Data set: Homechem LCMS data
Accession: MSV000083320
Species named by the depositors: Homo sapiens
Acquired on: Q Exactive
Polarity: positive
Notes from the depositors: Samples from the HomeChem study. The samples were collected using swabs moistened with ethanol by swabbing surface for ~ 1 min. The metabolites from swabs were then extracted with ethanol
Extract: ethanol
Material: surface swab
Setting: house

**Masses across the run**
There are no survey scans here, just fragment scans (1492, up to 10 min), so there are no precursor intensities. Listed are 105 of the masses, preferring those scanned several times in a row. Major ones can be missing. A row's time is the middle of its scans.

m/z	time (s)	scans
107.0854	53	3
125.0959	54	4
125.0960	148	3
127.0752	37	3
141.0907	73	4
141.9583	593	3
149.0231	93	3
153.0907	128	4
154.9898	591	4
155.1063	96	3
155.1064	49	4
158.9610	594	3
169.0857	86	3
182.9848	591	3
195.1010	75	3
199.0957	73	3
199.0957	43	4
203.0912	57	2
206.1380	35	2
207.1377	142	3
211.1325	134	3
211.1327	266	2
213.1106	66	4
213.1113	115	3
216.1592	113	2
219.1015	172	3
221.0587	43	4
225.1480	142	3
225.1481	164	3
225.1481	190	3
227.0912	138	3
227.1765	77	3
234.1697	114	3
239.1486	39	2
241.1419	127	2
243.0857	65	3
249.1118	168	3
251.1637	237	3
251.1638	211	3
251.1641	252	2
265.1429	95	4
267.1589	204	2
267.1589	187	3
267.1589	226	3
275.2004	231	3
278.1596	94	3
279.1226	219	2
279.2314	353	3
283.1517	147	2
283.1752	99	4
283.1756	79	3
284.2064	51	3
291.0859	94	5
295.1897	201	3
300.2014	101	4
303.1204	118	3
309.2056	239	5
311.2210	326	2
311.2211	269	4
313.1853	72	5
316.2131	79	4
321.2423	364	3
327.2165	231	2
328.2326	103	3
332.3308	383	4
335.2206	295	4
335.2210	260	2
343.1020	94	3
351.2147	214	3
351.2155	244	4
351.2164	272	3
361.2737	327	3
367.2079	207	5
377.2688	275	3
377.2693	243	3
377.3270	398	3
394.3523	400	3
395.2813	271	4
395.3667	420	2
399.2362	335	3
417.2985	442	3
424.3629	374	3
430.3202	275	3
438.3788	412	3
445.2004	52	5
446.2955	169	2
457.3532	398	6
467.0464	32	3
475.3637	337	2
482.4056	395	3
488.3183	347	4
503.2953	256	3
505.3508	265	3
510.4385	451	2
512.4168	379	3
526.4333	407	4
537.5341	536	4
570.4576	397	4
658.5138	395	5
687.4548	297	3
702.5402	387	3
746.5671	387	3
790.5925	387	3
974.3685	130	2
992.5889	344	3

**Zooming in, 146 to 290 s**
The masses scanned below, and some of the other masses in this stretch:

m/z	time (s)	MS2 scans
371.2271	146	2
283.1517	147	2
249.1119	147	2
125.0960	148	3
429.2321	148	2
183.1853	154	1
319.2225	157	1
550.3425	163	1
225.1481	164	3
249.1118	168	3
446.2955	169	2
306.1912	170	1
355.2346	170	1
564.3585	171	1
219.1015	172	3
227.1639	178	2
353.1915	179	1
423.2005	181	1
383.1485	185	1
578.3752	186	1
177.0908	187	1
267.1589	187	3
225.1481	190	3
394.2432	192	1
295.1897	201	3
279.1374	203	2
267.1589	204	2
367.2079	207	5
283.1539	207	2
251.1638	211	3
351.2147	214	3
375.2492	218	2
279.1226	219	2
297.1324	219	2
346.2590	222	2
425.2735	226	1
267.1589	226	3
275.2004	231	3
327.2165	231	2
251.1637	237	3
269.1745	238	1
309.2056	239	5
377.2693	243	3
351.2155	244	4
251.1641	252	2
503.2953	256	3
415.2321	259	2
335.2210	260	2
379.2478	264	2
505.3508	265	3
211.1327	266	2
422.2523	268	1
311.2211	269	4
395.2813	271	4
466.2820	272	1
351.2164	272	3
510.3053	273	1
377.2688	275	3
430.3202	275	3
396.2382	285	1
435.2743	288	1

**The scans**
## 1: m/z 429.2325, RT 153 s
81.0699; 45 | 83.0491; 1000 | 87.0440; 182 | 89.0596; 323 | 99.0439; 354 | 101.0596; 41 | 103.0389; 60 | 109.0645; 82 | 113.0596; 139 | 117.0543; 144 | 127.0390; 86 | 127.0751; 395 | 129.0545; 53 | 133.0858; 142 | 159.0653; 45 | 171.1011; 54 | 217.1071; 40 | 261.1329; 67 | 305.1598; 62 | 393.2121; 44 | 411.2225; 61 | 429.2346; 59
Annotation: Likely formula C18H36O11 ([M+H]+, ion C18H37O11+). (p = 0.93).
Fragment ions:
81.0699 = C6H9+
83.0491 = C5H7O+
87.0440 = C4H7O2+
89.0596 = C4H9O2+
99.0439 = C5H7O2+
101.0596 = C5H9O2+
103.0389 = C4H7O3+
109.0645 = C7H9O+
113.0596 = C6H9O2+
117.0543 = C5H9O3+
127.0390 = C6H7O3+
127.0751 = C7H11O2+
129.0545 = C6H9O3+
133.0858 = C6H13O3+
159.0653 = C7H11O4+
171.1011 = C9H15O3+
217.1071 = C10H17O5+
393.2121 = C18H33O9+ (loss of 2 H2O)
411.2225 = C18H35O10+ (loss of H2O)
429.2346 = C18H37O11+ precursor

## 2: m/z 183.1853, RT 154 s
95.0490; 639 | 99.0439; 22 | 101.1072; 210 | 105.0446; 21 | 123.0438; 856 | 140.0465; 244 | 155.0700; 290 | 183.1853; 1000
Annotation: Ion formula probably C11H23N2+. The call may need more than this one scan. Some main peaks are unassigned, so the spectrum may be mixed.

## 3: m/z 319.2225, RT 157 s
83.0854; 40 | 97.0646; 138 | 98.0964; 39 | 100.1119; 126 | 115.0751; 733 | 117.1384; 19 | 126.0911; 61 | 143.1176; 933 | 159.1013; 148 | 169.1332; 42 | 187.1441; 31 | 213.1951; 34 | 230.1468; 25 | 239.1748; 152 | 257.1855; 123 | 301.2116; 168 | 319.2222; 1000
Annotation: Likely formula C15H30N2O5 ([M+H]+, ion C15H31N2O5+). (p = 0.73).
Fragment ions:
83.0854 = C6H11+
97.0646 = C6H9O+
98.0964 = C6H12N+
100.1119 = C6H14N+
115.0751 = C6H11O2+
126.0911 = C7H12NO+
143.1176 = C7H15N2O+
159.1013 = C8H15O3+
169.1332 = C9H17N2O+
239.1748 = C13H23N2O2+
257.1855 = C13H25N2O3+ (loss of C2H6O2)
301.2116 = C15H29N2O4+ (loss of H2O)
319.2222 = C15H31N2O5+ precursor

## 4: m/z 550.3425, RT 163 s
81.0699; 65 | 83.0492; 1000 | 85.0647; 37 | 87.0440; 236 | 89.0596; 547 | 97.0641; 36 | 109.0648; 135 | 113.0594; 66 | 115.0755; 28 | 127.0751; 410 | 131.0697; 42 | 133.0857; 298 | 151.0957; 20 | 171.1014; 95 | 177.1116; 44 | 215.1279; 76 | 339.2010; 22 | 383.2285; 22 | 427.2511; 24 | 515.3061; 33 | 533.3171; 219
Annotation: Ion formula C23H52NO13+; adduct and structure open. (p = 0.96).
Fragment ions:
81.0699 = C6H9+
83.0492 = C5H7O+
87.0440 = C4H7O2+
89.0596 = C4H9O2+
109.0648 = C7H9O+
113.0594 = C6H9O2+
127.0751 = C7H11O2+
131.0697 = C6H11O3+
133.0857 = C6H13O3+
171.1014 = C9H15O3+
177.1116 = C8H17O4+
215.1279 = C11H19O4+
533.3171 = C23H49O13+ (loss of NH3)

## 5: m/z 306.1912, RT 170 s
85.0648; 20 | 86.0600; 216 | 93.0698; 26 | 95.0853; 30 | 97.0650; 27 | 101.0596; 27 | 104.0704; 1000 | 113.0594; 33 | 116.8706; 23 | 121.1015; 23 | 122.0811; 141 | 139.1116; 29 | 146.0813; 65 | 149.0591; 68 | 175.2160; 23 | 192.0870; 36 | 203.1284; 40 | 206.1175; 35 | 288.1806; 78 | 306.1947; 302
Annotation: Likely formula C14H27NO6 ([M+H]+, ion C14H28NO6+). (p = 0.97). Class: Fatty Acyls.
Fragment ions:
86.0600 = C4H8NO+
104.0704 = C4H10NO2+
122.0811 = C4H12NO3+
146.0813 = C6H12NO3+
149.0591 = C9H9O2+
203.1284 = C10H19O4+
288.1806 = C14H26NO5+ (loss of H2O)
Candidates for C14H27NO6 [M+H]+, with the chance of each:
10-[bis(2-hydroxyethyl)amino]oxy-10-oxodecanoic acid, O=C(O)CCCCCCCCC(=O)ON(CCO)CCO: 0.13
O=C(O)CCCCCCCCC(=O)NC(CO)(CO)CO (in silico): 0.10
other: 0.77

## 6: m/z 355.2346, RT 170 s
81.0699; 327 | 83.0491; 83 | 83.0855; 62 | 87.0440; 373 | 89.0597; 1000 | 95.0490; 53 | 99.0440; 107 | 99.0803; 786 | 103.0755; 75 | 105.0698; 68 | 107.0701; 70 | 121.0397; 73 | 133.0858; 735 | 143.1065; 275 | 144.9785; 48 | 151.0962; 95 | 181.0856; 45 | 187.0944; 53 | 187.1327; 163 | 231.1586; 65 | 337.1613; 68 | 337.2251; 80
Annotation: Likely formula C16H34O8 ([M+H]+, ion C16H35O8+). (p = 0.98). Class: Organooxygen compounds.
Fragment ions:
81.0699 = C6H9+
83.0491 = C5H7O+
83.0855 = C6H11+
87.0440 = C4H7O2+
89.0597 = C4H9O2+
95.0490 = C6H7O+
99.0440 = C5H7O2+
99.0803 = C6H11O+
103.0755 = C5H11O2+
105.0698 = C8H9+
107.0701 = C4H11O3+
133.0858 = C6H13O3+
143.1065 = C8H15O2+
151.0962 = C6H15O4+
181.0856 = C10H13O3+
187.1327 = C10H19O3+
Candidates for C16H34O8 [M+H]+, with the chance of each:
CCC(CO)(COCCOCCO)COCCOCCOCCO (in silico): 0.15
other: 0.85

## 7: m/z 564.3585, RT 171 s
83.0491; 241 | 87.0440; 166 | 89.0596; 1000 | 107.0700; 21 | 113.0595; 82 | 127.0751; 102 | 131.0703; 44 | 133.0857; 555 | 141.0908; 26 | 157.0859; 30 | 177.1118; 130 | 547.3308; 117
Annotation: Level 3: C24H50O13 | [M+NH4]+ | dodecaethylene glycol or isomer | OCCOCCOCCOCCOCCOCCOCCOCCOCCOCCOCCOCCO. (Organooxygen compounds).
Fragment ions:
87.0440 = C4H7O2+
89.0596 = C4H9O2+
131.0703 = C6H11O3+
133.0857 = C6H13O3+
177.1118 = C8H17O4+
547.3308 = C24H51O13+ (loss of NH3)

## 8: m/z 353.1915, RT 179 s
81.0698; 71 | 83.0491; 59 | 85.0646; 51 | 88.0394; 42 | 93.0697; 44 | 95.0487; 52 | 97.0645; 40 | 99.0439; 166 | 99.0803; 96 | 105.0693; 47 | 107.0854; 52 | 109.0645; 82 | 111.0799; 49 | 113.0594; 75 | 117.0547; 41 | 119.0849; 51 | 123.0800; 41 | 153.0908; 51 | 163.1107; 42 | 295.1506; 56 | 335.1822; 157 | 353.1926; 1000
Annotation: Likely formula C14H25NO8 ([M+NH4]+, ion C14H29N2O8+). This ion alone may not settle the call. (p = 0.90).
Fragment ions:
81.0698 = C6H9+
83.0491 = C5H7O+
85.0646 = C5H9O+
88.0394 = C3H6NO2+
93.0697 = C7H9+
95.0487 = C6H7O+
97.0645 = C6H9O+
99.0439 = C5H7O2+
99.0803 = C6H11O+
105.0693 = C8H9+
107.0854 = C8H11+
109.0645 = C7H9O+
111.0799 = C7H11O+
113.0594 = C6H9O2+
117.0547 = C5H9O3+
119.0849 = C9H11+
123.0800 = C8H11O+
153.0908 = C9H13O2+
163.1107 = C11H15O+
295.1506 = C11H23N2O7+ (loss of C3H6O)
335.1822 = C14H27N2O7+ (loss of H2O)
353.1926 = C14H29N2O8+ precursor

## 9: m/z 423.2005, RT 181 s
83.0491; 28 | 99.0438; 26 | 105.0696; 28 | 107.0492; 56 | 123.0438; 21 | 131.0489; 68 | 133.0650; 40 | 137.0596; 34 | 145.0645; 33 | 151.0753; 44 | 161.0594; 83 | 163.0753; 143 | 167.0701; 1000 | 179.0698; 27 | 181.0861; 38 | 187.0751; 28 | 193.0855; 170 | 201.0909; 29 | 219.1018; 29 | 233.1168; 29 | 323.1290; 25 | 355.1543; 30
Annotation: Ion formula C22H31O8+; adduct and structure open. (p = 1.00). Class: Dibenzylbutane lignans.
Fragment ions:
107.0492 = C7H7O+
131.0489 = C9H7O+
151.0753 = C9H11O2+
161.0594 = C10H9O2+
163.0753 = C10H11O2+
167.0701 = C9H11O3+
193.0855 = C11H13O3+

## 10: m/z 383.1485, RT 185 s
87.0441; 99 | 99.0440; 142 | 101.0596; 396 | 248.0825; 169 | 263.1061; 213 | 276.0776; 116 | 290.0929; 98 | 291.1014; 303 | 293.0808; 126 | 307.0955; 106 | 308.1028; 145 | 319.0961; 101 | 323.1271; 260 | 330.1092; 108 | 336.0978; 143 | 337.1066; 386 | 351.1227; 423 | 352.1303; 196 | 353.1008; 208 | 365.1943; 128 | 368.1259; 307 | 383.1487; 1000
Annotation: Ion formula C22H23O6+; adduct and structure open. (p = 1.00).
Fragment ions:
87.0441 = C4H7O2+
99.0440 = C5H7O2+
101.0596 = C5H9O2+
248.0825 = C17H12O2+•
263.1061 = C18H15O2+
276.0776 = C18H12O3+•
290.0929 = C19H14O3+•
291.1014 = C19H15O3+ (loss of C3H8O3)
293.0808 = C18H13O4+ (loss of C4H10O2)
307.0955 = C19H15O4+ (loss of C3H8O2)
308.1028 = C19H16O4+•
319.0961 = C20H15O4+
323.1271 = C20H19O4+ (loss of C2H4O2)
330.1092 = C18H18O6+•
336.0978 = C20H16O5+•
337.1066 = C20H17O5+ (loss of C2H6O)
351.1227 = C21H19O5+ (loss of CH4O)
352.1303 = C21H20O5+•
353.1008 = C20H17O6+ (loss of C2H6)
368.1259 = C21H20O6+•
383.1487 = C22H23O6+ precursor

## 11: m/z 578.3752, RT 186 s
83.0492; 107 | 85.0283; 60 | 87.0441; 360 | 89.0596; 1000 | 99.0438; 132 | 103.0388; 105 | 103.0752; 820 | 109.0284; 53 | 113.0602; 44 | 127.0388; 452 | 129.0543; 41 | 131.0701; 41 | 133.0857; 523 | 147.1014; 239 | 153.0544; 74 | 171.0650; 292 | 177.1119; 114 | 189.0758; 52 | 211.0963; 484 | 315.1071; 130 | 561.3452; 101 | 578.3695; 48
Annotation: Likely formula C25H52O13 ([M+NH4]+, ion C25H56NO13+). (p = 0.94). Class: Organooxygen compounds.
Fragment ions:
83.0492 = C5H7O+
85.0283 = C4H5O2+
87.0441 = C4H7O2+
89.0596 = C4H9O2+
99.0438 = C5H7O2+
103.0388 = C4H7O3+
103.0752 = C5H11O2+
109.0284 = C6H5O2+
113.0602 = C6H9O2+
127.0388 = C6H7O3+
129.0543 = C6H9O3+
131.0701 = C6H11O3+
133.0857 = C6H13O3+
147.1014 = C7H15O3+
153.0544 = C8H9O3+
171.0650 = C8H11O4+
177.1119 = C8H17O4+
189.0758 = C8H13O5+
211.0963 = C11H15O4+
315.1071 = C14H19O8+
561.3452 = C25H53O13+ (loss of NH3)
578.3695 = C25H56NO13+ precursor
Candidates for C25H52O13 [M+NH4]+, with the chance of each:
COCCOCCOCCOCCOCCOCCOCCOCCOCCOCCOCCOCCO: 0.44
other: 0.56

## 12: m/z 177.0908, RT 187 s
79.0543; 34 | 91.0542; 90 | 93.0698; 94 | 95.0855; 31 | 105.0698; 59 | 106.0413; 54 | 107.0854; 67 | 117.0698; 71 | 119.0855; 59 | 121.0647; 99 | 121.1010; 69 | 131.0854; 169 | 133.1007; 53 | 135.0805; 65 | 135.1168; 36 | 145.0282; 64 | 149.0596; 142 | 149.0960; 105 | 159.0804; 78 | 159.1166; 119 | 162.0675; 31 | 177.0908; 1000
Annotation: Ion formula C11H13O2+; adduct and structure open. (p = 1.00).
Fragment ions:
79.0543 = C6H7+ (loss of C5H6O2)
91.0542 = C7H7+ (loss of C4H6O2)
93.0698 = C7H9+ (loss of C4H4O2)
95.0855 = C7H11+ (loss of C4H2O2)
105.0698 = C8H9+ (loss of C3H4O2)
106.0413 = C7H6O+•
107.0854 = C8H11+ (loss of C3H2O2)
117.0698 = C9H9+ (loss of C2H4O2)
119.0855 = C9H11+ (loss of C2H2O2)
121.0647 = C8H9O+ (loss of C3H4O)
121.1010 = C9H13+ (loss of C2O2)
131.0854 = C10H11+ (loss of CH2O2)
133.1007 = C10H13+ (loss of CO2)
135.0805 = C9H11O+ (loss of C2H2O)
149.0596 = C9H9O2+ (loss of C2H4)
149.0960 = C10H13O+ (loss of CO)
159.0804 = C11H11O+ (loss of H2O)
162.0675 = C10H10O2+•
177.0908 = C11H13O2+ precursor

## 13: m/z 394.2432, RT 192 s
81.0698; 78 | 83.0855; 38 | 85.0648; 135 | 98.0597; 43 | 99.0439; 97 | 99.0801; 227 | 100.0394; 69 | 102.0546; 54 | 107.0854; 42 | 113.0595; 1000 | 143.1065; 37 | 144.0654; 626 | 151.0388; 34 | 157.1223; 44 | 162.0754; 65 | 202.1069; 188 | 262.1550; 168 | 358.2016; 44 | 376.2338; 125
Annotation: Ion formula probably C18H36NO8+. This ion alone may not settle the call. (p = 0.77).
Fragment ions:
81.0698 = C6H9+
85.0648 = C5H9O+
98.0597 = C5H8NO+
99.0439 = C5H7O2+
99.0801 = C6H11O+
100.0394 = C4H6NO2+
102.0546 = C4H8NO2+
107.0854 = C8H11+
113.0595 = C6H9O2+
144.0654 = C6H10NO3+
157.1223 = C9H17O2+
162.0754 = C6H12NO4+
202.1069 = C9H16NO4+
262.1550 = C16H22O3+•
376.2338 = C18H34NO7+ (loss of H2O)

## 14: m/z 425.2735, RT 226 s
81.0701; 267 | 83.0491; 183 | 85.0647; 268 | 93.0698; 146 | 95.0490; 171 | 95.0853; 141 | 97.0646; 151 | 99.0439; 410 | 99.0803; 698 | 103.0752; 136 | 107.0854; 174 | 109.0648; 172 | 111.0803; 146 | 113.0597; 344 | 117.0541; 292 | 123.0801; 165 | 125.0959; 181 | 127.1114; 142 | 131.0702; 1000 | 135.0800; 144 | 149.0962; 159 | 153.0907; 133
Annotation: Ion formula probably C20H41O9+. This ion alone may not settle the call. (p = 0.76).
Fragment ions:
81.0701 = C6H9+
83.0491 = C5H7O+
85.0647 = C5H9O+
93.0698 = C7H9+
95.0490 = C6H7O+
95.0853 = C7H11+
97.0646 = C6H9O+
99.0439 = C5H7O2+
99.0803 = C6H11O+
103.0752 = C5H11O2+
107.0854 = C8H11+
109.0648 = C7H9O+
111.0803 = C7H11O+
113.0597 = C6H9O2+
117.0541 = C5H9O3+
123.0801 = C8H11O+
125.0959 = C8H13O+
127.1114 = C8H15O+
131.0702 = C6H11O3+
135.0800 = C9H11O+
149.0962 = C10H13O+
153.0907 = C9H13O2+

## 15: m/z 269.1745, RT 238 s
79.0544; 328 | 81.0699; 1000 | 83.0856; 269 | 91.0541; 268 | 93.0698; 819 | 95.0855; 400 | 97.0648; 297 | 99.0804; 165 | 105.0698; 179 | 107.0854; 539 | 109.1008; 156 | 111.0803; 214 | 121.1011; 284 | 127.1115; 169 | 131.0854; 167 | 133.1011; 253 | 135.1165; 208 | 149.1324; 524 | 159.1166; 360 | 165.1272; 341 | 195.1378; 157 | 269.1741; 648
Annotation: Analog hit: Dodecanedioic acid | O=C(O)CCCCCCCCCCC(=O)O | [M+H-H2O]+ | delta +56.0262 | +C3H4O. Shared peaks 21, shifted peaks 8. That gives C15H25O4+. The formula is firmer than the structure.
Fragment ions:
79.0544 = C6H7+
81.0699 = C6H9+
83.0856 = C6H11+
91.0541 = C7H7+
93.0698 = C7H9+
95.0855 = C7H11+
97.0648 = C6H9O+
99.0804 = C6H11O+
105.0698 = C8H9+
107.0854 = C8H11+
109.1008 = C8H13+
111.0803 = C7H11O+
121.1011 = C9H13+
127.1115 = C8H15O+
131.0854 = C10H11+
133.1011 = C10H13+
135.1165 = C10H15+
149.1324 = C11H17+
159.1166 = C12H15+
165.1272 = C11H17O+
269.1741 = C15H25O4+ precursor

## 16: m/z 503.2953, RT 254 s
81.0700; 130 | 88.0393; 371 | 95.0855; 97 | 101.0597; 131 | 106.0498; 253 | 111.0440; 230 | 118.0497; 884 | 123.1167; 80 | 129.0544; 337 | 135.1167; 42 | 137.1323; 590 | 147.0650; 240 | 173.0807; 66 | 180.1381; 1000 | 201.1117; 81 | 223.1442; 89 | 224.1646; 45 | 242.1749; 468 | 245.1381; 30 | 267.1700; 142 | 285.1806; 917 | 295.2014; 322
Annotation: Likely formula C24H42N2O9 ([M+H]+, ion C24H43N2O9+). (p = 0.93).
Fragment ions:
81.0700 = C6H9+
88.0393 = C3H6NO2+
95.0855 = C7H11+
101.0597 = C5H9O2+
106.0498 = C3H8NO3+
111.0440 = C6H7O2+
118.0497 = C4H8NO3+
123.1167 = C9H15+
129.0544 = C6H9O3+
135.1167 = C10H15+
137.1323 = C10H17+
147.0650 = C6H11O4+
173.0807 = C8H13O4+
180.1381 = C11H18NO+
201.1117 = C10H17O4+
223.1442 = C12H19N2O2+
224.1646 = C13H22NO2+
242.1749 = C13H24NO3+
267.1700 = C14H23N2O3+
285.1806 = C14H25N2O4+
295.2014 = C16H27N2O3+

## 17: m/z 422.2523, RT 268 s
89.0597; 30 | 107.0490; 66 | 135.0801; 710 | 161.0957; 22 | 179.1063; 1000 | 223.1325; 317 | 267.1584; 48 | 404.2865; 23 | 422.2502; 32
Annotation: Likely formula C23H32O6 ([M+NH4]+, ion C23H36NO6+). (p = 0.99). Class: Benzene and substituted derivatives.
Fragment ions:
107.0490 = C7H7O+
135.0801 = C9H11O+
179.1063 = C11H15O2+
223.1325 = C13H19O3+
267.1584 = C15H23O4+
422.2502 = C23H36NO6+ precursor
Candidates for C23H32O6 [M+NH4]+, with the chance of each:
CC(C)(c1ccc(OCCOCCO)cc1)c1ccc(OCCOCCO)cc1: 0.18
CC(C)(c1ccc(OCCO)cc1)c1ccc(OCCOCCOCCO)cc1 (in silico): 0.18
other: 0.64

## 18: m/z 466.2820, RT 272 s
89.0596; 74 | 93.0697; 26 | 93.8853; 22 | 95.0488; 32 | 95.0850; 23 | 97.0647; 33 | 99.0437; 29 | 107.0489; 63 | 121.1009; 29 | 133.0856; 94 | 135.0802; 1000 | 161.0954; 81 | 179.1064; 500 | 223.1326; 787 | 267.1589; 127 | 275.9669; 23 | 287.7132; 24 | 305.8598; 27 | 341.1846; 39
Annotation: Likely formula C25H36O7 ([M+NH4]+, ion C25H40NO7+). (p = 0.99). Class: Benzene and substituted derivatives.
Fragment ions:
107.0489 = C7H7O+
135.0802 = C9H11O+
161.0954 = C11H13O+
179.1064 = C11H15O2+
223.1326 = C13H19O3+
267.1589 = C15H23O4+
Candidates for C25H36O7 [M+NH4]+, with the chance of each:
CC(C)(c1ccc(OCCOCCO)cc1)c1ccc(OCCOCCOCCO)cc1 (in silico): 0.21
other: 0.79

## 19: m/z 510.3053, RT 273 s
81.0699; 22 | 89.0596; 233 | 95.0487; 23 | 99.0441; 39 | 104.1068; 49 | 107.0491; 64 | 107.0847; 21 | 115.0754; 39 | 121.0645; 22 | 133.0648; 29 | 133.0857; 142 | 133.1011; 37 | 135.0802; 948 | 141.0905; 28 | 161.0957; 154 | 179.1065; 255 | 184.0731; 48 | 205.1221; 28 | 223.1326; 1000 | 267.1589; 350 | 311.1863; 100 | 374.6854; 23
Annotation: Likely formula C27H40O8 ([M+NH4]+, ion C27H44NO8+). (p = 0.97). Class: Benzene and substituted derivatives.
Fragment ions:
107.0491 = C7H7O+
135.0802 = C9H11O+
161.0957 = C11H13O+
179.1065 = C11H15O2+
223.1326 = C13H19O3+
267.1589 = C15H23O4+
311.1863 = C17H27O5+
Candidates for C27H40O8 [M+NH4]+, with the chance of each:
CC(C)(c1ccc(OCCOCCOCCO)cc1)c1ccc(OCCOCCOCCO)cc1: 0.25
CC(C)(c1ccc(OCCOCCO)cc1)c1ccc(OCCOCCOCCOCCO)cc1 (in silico): 0.08
CCC(c1ccc(OCCOCCOCCO)cc1)c1ccc(OCCOCCOCCO)cc1: 0.04
other: 0.63

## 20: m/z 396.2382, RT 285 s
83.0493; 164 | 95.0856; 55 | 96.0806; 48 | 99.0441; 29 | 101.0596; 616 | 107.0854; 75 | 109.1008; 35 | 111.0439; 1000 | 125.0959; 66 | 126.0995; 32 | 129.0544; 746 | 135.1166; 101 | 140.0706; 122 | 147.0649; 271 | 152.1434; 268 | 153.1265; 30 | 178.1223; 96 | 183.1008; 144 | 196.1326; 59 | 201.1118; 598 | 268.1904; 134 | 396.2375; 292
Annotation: C21H34NO6+ fits the precursor's mass; [M+H]+ of C21H33NO6. Structure not assigned.
Fragment ions:
83.0493 = C5H7O+
95.0856 = C7H11+
96.0806 = C6H10N+
101.0596 = C5H9O2+
107.0854 = C8H11+
111.0439 = C6H7O2+
125.0959 = C8H13O+
129.0544 = C6H9O3+
135.1166 = C10H15+
140.0706 = C7H10NO2+
147.0649 = C6H11O4+
152.1434 = C10H18N+
178.1223 = C11H16NO+
183.1008 = C10H15O3+
196.1326 = C11H18NO2+
201.1118 = C10H17O4+
268.1904 = C15H26NO3+
396.2375 = C21H34NO6+ precursor

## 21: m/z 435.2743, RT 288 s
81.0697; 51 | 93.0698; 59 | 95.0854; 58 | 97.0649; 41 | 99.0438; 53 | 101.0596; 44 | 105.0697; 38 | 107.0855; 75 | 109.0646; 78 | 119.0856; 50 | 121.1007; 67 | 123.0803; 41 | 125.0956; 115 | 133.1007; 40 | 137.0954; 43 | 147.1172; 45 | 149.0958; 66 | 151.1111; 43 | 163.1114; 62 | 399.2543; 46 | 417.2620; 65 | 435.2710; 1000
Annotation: Ion formula C25H39O6+; adduct and structure open. (p = 0.99).
Fragment ions:
81.0697 = C6H9+
93.0698 = C7H9+
95.0854 = C7H11+
97.0649 = C6H9O+
99.0438 = C5H7O2+
101.0596 = C5H9O2+
105.0697 = C8H9+
107.0855 = C8H11+
109.0646 = C7H9O+
119.0856 = C9H11+
121.1007 = C9H13+
123.0803 = C8H11O+
125.0956 = C8H13O+
133.1007 = C10H13+
137.0954 = C9H13O+
147.1172 = C11H15+
149.0958 = C10H13O+
151.1111 = C10H15O+
163.1114 = C11H15O+
399.2543 = C25H35O4+ (loss of 2 H2O)
417.2620 = C25H37O5+ (loss of H2O)
435.2710 = C25H39O6+ precursor

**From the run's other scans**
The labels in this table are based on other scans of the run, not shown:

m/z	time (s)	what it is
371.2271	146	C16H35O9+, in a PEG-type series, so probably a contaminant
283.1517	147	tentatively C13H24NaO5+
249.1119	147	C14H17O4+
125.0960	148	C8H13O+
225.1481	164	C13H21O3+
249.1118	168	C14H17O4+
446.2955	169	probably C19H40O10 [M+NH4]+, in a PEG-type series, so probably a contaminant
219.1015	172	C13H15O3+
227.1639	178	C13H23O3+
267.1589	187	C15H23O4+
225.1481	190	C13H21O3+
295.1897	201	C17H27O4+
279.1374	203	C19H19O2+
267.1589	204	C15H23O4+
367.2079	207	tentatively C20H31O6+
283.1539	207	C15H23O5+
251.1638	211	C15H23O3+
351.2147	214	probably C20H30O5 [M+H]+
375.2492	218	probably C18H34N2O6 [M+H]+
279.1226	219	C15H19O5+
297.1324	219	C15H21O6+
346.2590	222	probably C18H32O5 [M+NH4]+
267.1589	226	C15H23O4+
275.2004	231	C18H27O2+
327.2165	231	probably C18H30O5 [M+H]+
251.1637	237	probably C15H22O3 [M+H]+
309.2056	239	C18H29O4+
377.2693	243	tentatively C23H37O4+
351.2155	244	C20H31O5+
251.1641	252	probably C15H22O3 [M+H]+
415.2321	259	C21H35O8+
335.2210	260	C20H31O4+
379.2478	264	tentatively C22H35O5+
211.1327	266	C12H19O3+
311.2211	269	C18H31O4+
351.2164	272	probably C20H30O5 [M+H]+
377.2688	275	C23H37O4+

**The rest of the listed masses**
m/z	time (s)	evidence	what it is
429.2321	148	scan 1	probably C18H36O11 [M+H]+
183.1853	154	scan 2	tentatively C11H23N2+ (the spectrum may be mixed)
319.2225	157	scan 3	probably C15H30N2O5 [M+H]+
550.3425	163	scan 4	C23H52NO13+
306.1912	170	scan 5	probably C14H27NO6 [M+H]+
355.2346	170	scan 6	probably C16H34O8 [M+H]+
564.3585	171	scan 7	tentatively dodecaethylene glycol or an isomer, C24H50O13 [M+NH4]+, usually a lab contaminant
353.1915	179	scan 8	probably C14H25NO8 [M+NH4]+
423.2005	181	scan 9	C22H31O8+
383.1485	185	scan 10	C22H23O6+
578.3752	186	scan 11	probably C25H52O13 [M+NH4]+
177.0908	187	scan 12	C11H13O2+
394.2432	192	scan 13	tentatively C18H36NO8+
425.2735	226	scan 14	tentatively C20H41O9+
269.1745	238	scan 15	C15H25O4+
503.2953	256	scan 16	probably C24H42N2O9 [M+H]+
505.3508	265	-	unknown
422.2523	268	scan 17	probably C23H32O6 [M+NH4]+
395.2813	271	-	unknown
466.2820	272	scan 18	probably C25H36O7 [M+NH4]+
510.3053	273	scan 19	probably C27H40O8 [M+NH4]+
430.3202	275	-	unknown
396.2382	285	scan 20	probably C21H33NO6 [M+H]+
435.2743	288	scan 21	C25H39O6+